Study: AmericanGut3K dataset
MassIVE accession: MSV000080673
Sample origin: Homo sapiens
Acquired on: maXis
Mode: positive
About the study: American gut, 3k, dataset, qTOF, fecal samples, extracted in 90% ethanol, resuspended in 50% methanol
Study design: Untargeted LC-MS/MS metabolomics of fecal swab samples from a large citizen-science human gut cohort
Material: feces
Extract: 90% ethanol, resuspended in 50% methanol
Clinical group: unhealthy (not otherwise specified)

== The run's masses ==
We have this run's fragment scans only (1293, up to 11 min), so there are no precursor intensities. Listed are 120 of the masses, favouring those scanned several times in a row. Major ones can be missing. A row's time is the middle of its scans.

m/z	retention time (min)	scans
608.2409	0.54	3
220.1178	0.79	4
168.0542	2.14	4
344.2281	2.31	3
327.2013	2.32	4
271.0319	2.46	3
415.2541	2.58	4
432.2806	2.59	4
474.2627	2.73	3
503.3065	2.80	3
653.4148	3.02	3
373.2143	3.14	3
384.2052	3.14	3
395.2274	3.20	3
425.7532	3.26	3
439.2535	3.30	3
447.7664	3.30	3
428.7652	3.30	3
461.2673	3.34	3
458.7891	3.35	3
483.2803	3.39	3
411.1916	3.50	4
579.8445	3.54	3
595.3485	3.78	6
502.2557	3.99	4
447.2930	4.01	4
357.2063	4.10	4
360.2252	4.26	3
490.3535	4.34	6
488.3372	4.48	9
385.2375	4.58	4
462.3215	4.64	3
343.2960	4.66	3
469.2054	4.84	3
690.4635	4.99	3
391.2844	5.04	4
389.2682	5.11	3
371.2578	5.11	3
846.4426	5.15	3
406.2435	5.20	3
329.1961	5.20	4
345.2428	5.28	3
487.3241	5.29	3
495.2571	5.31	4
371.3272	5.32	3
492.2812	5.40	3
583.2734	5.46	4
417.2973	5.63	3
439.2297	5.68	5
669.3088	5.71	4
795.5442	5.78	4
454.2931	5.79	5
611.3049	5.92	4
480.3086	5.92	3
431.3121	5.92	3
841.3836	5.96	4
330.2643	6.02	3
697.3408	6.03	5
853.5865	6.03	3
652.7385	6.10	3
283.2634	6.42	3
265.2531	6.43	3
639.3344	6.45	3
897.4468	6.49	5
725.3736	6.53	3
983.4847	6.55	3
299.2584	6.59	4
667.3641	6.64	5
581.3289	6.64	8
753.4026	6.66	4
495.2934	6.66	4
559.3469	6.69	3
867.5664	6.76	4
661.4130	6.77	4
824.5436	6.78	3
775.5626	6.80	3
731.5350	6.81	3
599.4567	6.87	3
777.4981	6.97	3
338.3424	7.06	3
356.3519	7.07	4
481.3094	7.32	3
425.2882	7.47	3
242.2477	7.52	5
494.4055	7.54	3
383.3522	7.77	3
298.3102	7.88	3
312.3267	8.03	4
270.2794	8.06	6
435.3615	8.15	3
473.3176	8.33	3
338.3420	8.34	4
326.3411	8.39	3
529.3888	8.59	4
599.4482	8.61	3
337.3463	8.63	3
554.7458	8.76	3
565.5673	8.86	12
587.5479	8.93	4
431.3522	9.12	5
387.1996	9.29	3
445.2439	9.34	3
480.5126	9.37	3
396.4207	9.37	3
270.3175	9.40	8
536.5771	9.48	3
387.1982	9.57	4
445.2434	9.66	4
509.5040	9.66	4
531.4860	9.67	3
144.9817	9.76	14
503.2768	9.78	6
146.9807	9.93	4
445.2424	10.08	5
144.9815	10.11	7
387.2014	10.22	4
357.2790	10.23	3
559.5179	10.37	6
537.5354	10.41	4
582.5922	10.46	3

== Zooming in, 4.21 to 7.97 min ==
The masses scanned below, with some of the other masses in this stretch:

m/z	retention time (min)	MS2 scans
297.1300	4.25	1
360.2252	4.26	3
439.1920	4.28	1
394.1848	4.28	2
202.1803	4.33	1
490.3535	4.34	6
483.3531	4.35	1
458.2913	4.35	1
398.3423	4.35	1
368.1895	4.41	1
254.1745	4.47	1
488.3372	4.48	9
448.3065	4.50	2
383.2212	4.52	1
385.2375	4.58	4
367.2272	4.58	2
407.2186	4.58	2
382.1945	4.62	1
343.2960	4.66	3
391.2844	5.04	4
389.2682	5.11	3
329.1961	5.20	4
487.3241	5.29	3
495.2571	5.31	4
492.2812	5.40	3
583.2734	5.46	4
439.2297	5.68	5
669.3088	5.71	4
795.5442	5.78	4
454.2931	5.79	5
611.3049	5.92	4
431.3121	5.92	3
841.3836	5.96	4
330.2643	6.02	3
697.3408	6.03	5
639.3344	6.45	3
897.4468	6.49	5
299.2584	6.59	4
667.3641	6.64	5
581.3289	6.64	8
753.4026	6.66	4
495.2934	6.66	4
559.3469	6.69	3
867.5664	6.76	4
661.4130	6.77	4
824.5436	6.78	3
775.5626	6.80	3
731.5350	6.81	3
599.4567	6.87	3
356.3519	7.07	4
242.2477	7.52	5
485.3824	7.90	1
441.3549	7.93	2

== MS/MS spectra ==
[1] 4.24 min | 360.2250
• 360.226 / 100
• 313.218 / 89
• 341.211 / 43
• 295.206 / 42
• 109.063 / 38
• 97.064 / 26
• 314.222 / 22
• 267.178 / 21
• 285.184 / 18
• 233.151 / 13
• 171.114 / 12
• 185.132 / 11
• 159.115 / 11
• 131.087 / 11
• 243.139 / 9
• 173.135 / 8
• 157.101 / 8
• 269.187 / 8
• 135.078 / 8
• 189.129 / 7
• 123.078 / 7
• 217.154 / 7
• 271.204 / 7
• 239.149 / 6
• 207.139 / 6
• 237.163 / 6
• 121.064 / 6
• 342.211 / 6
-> By mass alone: 157.101 C12H13+.

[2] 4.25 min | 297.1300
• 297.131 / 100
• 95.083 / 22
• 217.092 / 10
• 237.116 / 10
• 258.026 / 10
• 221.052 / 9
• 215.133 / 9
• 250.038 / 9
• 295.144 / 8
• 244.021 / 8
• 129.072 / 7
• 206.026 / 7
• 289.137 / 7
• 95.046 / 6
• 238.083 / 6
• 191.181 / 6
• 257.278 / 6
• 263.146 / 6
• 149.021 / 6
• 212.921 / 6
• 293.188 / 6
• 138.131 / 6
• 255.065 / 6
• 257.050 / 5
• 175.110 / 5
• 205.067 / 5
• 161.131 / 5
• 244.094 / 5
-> Composition C13H22NaO6+; not identified further. A better scan would help confirm this.

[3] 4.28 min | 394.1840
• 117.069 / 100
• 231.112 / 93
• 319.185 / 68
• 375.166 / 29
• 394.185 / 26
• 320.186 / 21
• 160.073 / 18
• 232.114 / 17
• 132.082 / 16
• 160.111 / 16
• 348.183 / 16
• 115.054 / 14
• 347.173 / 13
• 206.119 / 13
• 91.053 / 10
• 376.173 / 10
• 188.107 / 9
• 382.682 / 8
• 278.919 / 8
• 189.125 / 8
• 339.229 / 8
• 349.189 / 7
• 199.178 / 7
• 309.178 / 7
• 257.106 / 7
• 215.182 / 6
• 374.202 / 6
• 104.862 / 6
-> By mass alone: 160.111 C11H14N+, 117.069 C9H9+, 115.054 C9H7+.

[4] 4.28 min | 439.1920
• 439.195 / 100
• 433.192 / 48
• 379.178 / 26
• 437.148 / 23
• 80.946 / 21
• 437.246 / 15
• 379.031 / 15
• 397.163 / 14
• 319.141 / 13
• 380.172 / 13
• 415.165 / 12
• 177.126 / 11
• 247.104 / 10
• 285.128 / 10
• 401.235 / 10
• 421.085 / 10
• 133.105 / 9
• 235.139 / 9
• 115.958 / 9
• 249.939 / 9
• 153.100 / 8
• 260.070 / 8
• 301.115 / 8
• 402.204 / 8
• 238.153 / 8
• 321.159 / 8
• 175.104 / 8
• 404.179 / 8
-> Ion formula probably C20H32NaO9+. A better scan would help confirm this.

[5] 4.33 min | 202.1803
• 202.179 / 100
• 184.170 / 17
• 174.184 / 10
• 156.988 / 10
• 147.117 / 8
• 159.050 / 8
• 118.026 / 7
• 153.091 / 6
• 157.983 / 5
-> Ion C11H24NO2+, likely [M+H]+ of C11H23NO2; structure open.

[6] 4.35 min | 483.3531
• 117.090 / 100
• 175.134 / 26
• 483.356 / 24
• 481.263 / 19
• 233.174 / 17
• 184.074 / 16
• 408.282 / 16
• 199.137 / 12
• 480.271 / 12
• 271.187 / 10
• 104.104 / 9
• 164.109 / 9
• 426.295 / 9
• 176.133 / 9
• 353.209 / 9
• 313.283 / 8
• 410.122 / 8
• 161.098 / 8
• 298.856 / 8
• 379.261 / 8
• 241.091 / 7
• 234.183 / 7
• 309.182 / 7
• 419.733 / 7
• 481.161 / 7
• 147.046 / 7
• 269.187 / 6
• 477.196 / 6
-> Likely PPG (8), CC(O)COC(C)COC(C)COC(C)COC(C)COC(C)COC(C)COC(C)CO (C24H50O9, [M+H]+). Likely class: Organooxygen compounds.
Peak assignments:
117.090 = C6H13O2+
175.134 = C9H19O3+
233.174 = C12H25O4+
241.091 = C8H17O8+
483.356 = C24H51O9+ precursor
Structure candidates for C24H50O9 [M+H]+, most likely first:
PPG (8), CC(O)COC(C)COC(C)COC(C)COC(C)COC(C)COC(C)COC(C)CO (82%)
CC(O)COC(C)COC(C)COC(C)COCC(C)OCC(C)OCC(C)OCC(C)O (3%)
not listed (15%)

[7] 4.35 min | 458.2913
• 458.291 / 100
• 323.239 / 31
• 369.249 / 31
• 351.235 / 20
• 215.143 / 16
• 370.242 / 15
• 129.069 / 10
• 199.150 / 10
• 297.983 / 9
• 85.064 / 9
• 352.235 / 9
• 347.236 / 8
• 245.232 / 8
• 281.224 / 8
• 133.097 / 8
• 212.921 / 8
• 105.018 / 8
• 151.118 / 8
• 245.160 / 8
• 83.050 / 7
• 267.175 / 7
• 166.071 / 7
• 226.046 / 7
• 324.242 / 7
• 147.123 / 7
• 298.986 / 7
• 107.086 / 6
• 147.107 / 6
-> By mass alone: 147.123 C5H15N4O+, 129.069 C10H9+, 107.086 C8H11+, 105.018 C3H5O4+, 83.050 C5H7O+.

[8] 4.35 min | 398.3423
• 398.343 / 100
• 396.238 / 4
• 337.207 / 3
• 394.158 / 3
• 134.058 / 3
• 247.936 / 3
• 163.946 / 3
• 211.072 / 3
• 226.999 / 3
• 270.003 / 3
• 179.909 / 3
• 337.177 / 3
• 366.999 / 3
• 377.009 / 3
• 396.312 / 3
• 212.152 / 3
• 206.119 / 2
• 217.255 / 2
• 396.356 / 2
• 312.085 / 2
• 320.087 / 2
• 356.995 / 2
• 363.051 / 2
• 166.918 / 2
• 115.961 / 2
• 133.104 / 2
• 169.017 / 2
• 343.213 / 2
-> Ion formula probably C27H44NO+. A better scan would help confirm this.

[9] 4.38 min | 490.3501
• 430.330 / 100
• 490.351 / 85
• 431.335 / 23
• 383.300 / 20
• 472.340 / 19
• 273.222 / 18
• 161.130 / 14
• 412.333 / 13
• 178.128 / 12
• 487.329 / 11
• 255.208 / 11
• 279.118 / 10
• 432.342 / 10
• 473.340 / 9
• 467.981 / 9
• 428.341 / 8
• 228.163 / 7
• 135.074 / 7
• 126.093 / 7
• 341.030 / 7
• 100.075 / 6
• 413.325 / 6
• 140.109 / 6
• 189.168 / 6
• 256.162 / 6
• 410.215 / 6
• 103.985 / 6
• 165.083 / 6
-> Composition C29H48NO5+; not identified further. A better scan would help confirm this.
Peak assignments:
100.075 = C5H10NO+
273.222 = C19H29O+
412.333 = C28H44O2+•
413.325 = C24H45O5+
430.330 = C27H44NO3+
472.340 = C29H46NO4+
490.351 = C29H48NO5+ precursor
Structure candidates for C29H47NO5 [M+H]+, most likely first:
CC(=O)OC1CC2C3CCC4C(=O)C(O)CCC4(C)C3CCC2(C)C1C(C)C1NCC(C)CC1O (7%)
CC(=O)OC1CC(CO)CNC12OC1CC3C4CCC5CC(O)CCC5(C)C4CCC3(C)C1C2C (in silico) (3%)
not listed (90%)

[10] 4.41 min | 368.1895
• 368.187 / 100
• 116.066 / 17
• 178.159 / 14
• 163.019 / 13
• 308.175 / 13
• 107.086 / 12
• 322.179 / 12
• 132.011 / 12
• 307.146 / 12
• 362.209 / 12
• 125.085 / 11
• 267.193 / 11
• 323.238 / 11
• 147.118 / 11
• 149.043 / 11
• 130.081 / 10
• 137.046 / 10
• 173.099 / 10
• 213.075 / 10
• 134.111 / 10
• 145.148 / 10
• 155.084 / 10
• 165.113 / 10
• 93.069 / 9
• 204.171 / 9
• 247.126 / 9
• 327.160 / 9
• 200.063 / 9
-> Composition C19H30NO4S+; not identified further. A better scan would help confirm this.

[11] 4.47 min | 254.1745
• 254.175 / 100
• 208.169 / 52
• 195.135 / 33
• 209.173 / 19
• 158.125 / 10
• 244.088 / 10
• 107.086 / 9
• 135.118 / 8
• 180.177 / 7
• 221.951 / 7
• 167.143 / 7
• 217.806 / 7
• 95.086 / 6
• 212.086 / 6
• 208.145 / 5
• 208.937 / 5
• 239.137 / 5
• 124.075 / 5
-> Ion formula probably C14H24NO3+.

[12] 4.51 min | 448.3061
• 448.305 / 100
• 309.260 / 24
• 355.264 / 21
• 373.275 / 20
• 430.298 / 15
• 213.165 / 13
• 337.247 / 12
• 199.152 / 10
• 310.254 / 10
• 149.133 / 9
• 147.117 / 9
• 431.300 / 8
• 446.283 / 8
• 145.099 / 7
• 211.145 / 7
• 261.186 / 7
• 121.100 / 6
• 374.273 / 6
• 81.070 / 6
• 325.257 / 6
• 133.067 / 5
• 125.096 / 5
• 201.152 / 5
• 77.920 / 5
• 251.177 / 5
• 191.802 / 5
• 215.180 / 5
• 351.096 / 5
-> Composition C26H42NO5+; not identified further.

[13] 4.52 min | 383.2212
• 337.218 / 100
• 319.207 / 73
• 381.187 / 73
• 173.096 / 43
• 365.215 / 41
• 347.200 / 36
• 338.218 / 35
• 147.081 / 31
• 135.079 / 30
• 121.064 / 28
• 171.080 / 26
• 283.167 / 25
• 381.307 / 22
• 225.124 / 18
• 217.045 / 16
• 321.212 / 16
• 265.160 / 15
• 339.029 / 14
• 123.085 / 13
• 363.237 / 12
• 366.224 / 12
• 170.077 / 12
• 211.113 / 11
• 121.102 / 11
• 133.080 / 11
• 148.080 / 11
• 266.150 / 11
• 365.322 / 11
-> Composition C24H31O4+; not identified further.

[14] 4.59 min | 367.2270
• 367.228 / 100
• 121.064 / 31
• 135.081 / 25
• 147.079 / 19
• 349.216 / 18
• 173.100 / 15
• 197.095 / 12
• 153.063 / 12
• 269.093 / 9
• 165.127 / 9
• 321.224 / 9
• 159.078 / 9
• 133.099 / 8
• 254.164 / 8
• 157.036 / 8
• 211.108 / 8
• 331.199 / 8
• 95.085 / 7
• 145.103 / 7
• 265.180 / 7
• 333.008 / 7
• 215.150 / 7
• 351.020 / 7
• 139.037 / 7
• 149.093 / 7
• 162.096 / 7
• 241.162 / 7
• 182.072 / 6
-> Composition C24H31O3+; not identified further.

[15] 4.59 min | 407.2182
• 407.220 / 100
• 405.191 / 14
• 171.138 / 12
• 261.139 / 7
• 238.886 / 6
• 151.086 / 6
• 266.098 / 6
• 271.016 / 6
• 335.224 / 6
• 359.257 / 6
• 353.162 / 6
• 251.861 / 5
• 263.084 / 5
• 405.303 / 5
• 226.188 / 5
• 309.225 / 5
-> Composition C24H32NaO4+; not identified further. Another ion of the same compound would help confirm this.

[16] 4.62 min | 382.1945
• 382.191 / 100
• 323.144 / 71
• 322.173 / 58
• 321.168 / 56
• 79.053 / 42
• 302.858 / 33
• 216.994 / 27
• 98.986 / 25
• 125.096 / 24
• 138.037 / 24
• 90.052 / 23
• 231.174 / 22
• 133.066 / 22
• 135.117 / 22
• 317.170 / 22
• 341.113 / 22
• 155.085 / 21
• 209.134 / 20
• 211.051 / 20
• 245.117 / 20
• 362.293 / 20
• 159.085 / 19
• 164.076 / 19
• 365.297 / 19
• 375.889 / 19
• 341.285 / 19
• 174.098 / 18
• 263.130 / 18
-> Ion formula probably C22H25FN3O2+. A better scan would help confirm this.

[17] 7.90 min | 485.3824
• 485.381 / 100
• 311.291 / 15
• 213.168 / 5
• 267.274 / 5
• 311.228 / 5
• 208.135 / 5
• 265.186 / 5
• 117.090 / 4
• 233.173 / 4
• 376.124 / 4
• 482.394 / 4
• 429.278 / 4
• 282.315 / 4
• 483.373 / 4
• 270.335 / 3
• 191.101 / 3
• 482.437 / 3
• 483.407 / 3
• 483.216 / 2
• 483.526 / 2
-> Ion formula probably C28H53O6+. A better scan would help confirm this.

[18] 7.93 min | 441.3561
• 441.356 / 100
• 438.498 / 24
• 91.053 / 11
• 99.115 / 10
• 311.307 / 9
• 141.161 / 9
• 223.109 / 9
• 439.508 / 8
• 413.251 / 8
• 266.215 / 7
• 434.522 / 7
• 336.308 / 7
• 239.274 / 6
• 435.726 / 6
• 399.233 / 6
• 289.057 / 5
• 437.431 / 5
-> Ion formula probably C26H49O5+. A better scan would help confirm this.

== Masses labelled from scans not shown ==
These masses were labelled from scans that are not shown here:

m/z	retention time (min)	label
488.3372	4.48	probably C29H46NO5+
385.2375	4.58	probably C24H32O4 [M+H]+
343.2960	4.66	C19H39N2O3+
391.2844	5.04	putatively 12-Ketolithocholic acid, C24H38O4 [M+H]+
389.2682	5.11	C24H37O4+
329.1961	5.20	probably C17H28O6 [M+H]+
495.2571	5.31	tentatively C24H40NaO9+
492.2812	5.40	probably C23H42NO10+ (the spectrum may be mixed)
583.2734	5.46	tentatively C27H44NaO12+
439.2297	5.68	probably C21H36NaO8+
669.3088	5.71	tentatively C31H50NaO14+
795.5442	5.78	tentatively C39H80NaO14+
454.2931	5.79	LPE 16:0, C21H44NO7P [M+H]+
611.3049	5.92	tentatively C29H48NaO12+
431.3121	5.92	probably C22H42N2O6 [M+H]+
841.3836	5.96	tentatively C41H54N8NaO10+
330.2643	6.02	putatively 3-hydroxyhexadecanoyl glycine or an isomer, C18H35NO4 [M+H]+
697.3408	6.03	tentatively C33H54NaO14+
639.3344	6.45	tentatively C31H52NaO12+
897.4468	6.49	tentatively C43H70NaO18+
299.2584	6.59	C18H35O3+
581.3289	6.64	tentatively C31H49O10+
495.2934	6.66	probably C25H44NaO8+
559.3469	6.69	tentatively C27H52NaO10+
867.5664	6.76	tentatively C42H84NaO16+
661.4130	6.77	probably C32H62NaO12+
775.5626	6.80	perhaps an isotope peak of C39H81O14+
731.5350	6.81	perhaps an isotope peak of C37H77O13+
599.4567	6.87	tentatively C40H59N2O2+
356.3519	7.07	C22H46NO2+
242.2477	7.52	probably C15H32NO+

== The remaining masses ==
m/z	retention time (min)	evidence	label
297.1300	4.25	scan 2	probably C13H22NaO6+
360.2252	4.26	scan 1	unknown
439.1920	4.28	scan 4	tentatively C20H32NaO9+
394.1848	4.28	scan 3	unknown
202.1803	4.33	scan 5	probably C11H23NO2 [M+H]+
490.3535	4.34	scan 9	probably C29H48NO5+
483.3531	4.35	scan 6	likely PPG (8), C24H50O9 [M+H]+, usually a lab contaminant
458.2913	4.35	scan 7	unknown
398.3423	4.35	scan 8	tentatively C27H44NO+
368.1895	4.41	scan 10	probably C19H30NO4S+
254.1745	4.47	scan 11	tentatively C14H24NO3+
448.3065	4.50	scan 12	probably C26H42NO5+
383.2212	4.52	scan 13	probably C24H31O4+
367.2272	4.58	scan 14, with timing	probably [M+H-H2O]+ of the molecule that gives 385.2375 (C24H32O4)
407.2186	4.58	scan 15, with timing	probably [M+Na]+ of the molecule that gives 385.2375 (C24H32O4)
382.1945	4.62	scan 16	tentatively C22H25FN3O2+
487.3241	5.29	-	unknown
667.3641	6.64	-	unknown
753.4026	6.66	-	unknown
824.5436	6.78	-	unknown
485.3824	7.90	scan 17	tentatively C28H53O6+
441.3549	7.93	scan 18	tentatively C26H49O5+

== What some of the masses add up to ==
- At 4.58 min, 3 masses probably come from one molecule, C24H32O4: 385.2375 [M+H]+, 407.2186 [M+Na]+ and 367.2272 [M+H-H2O]+.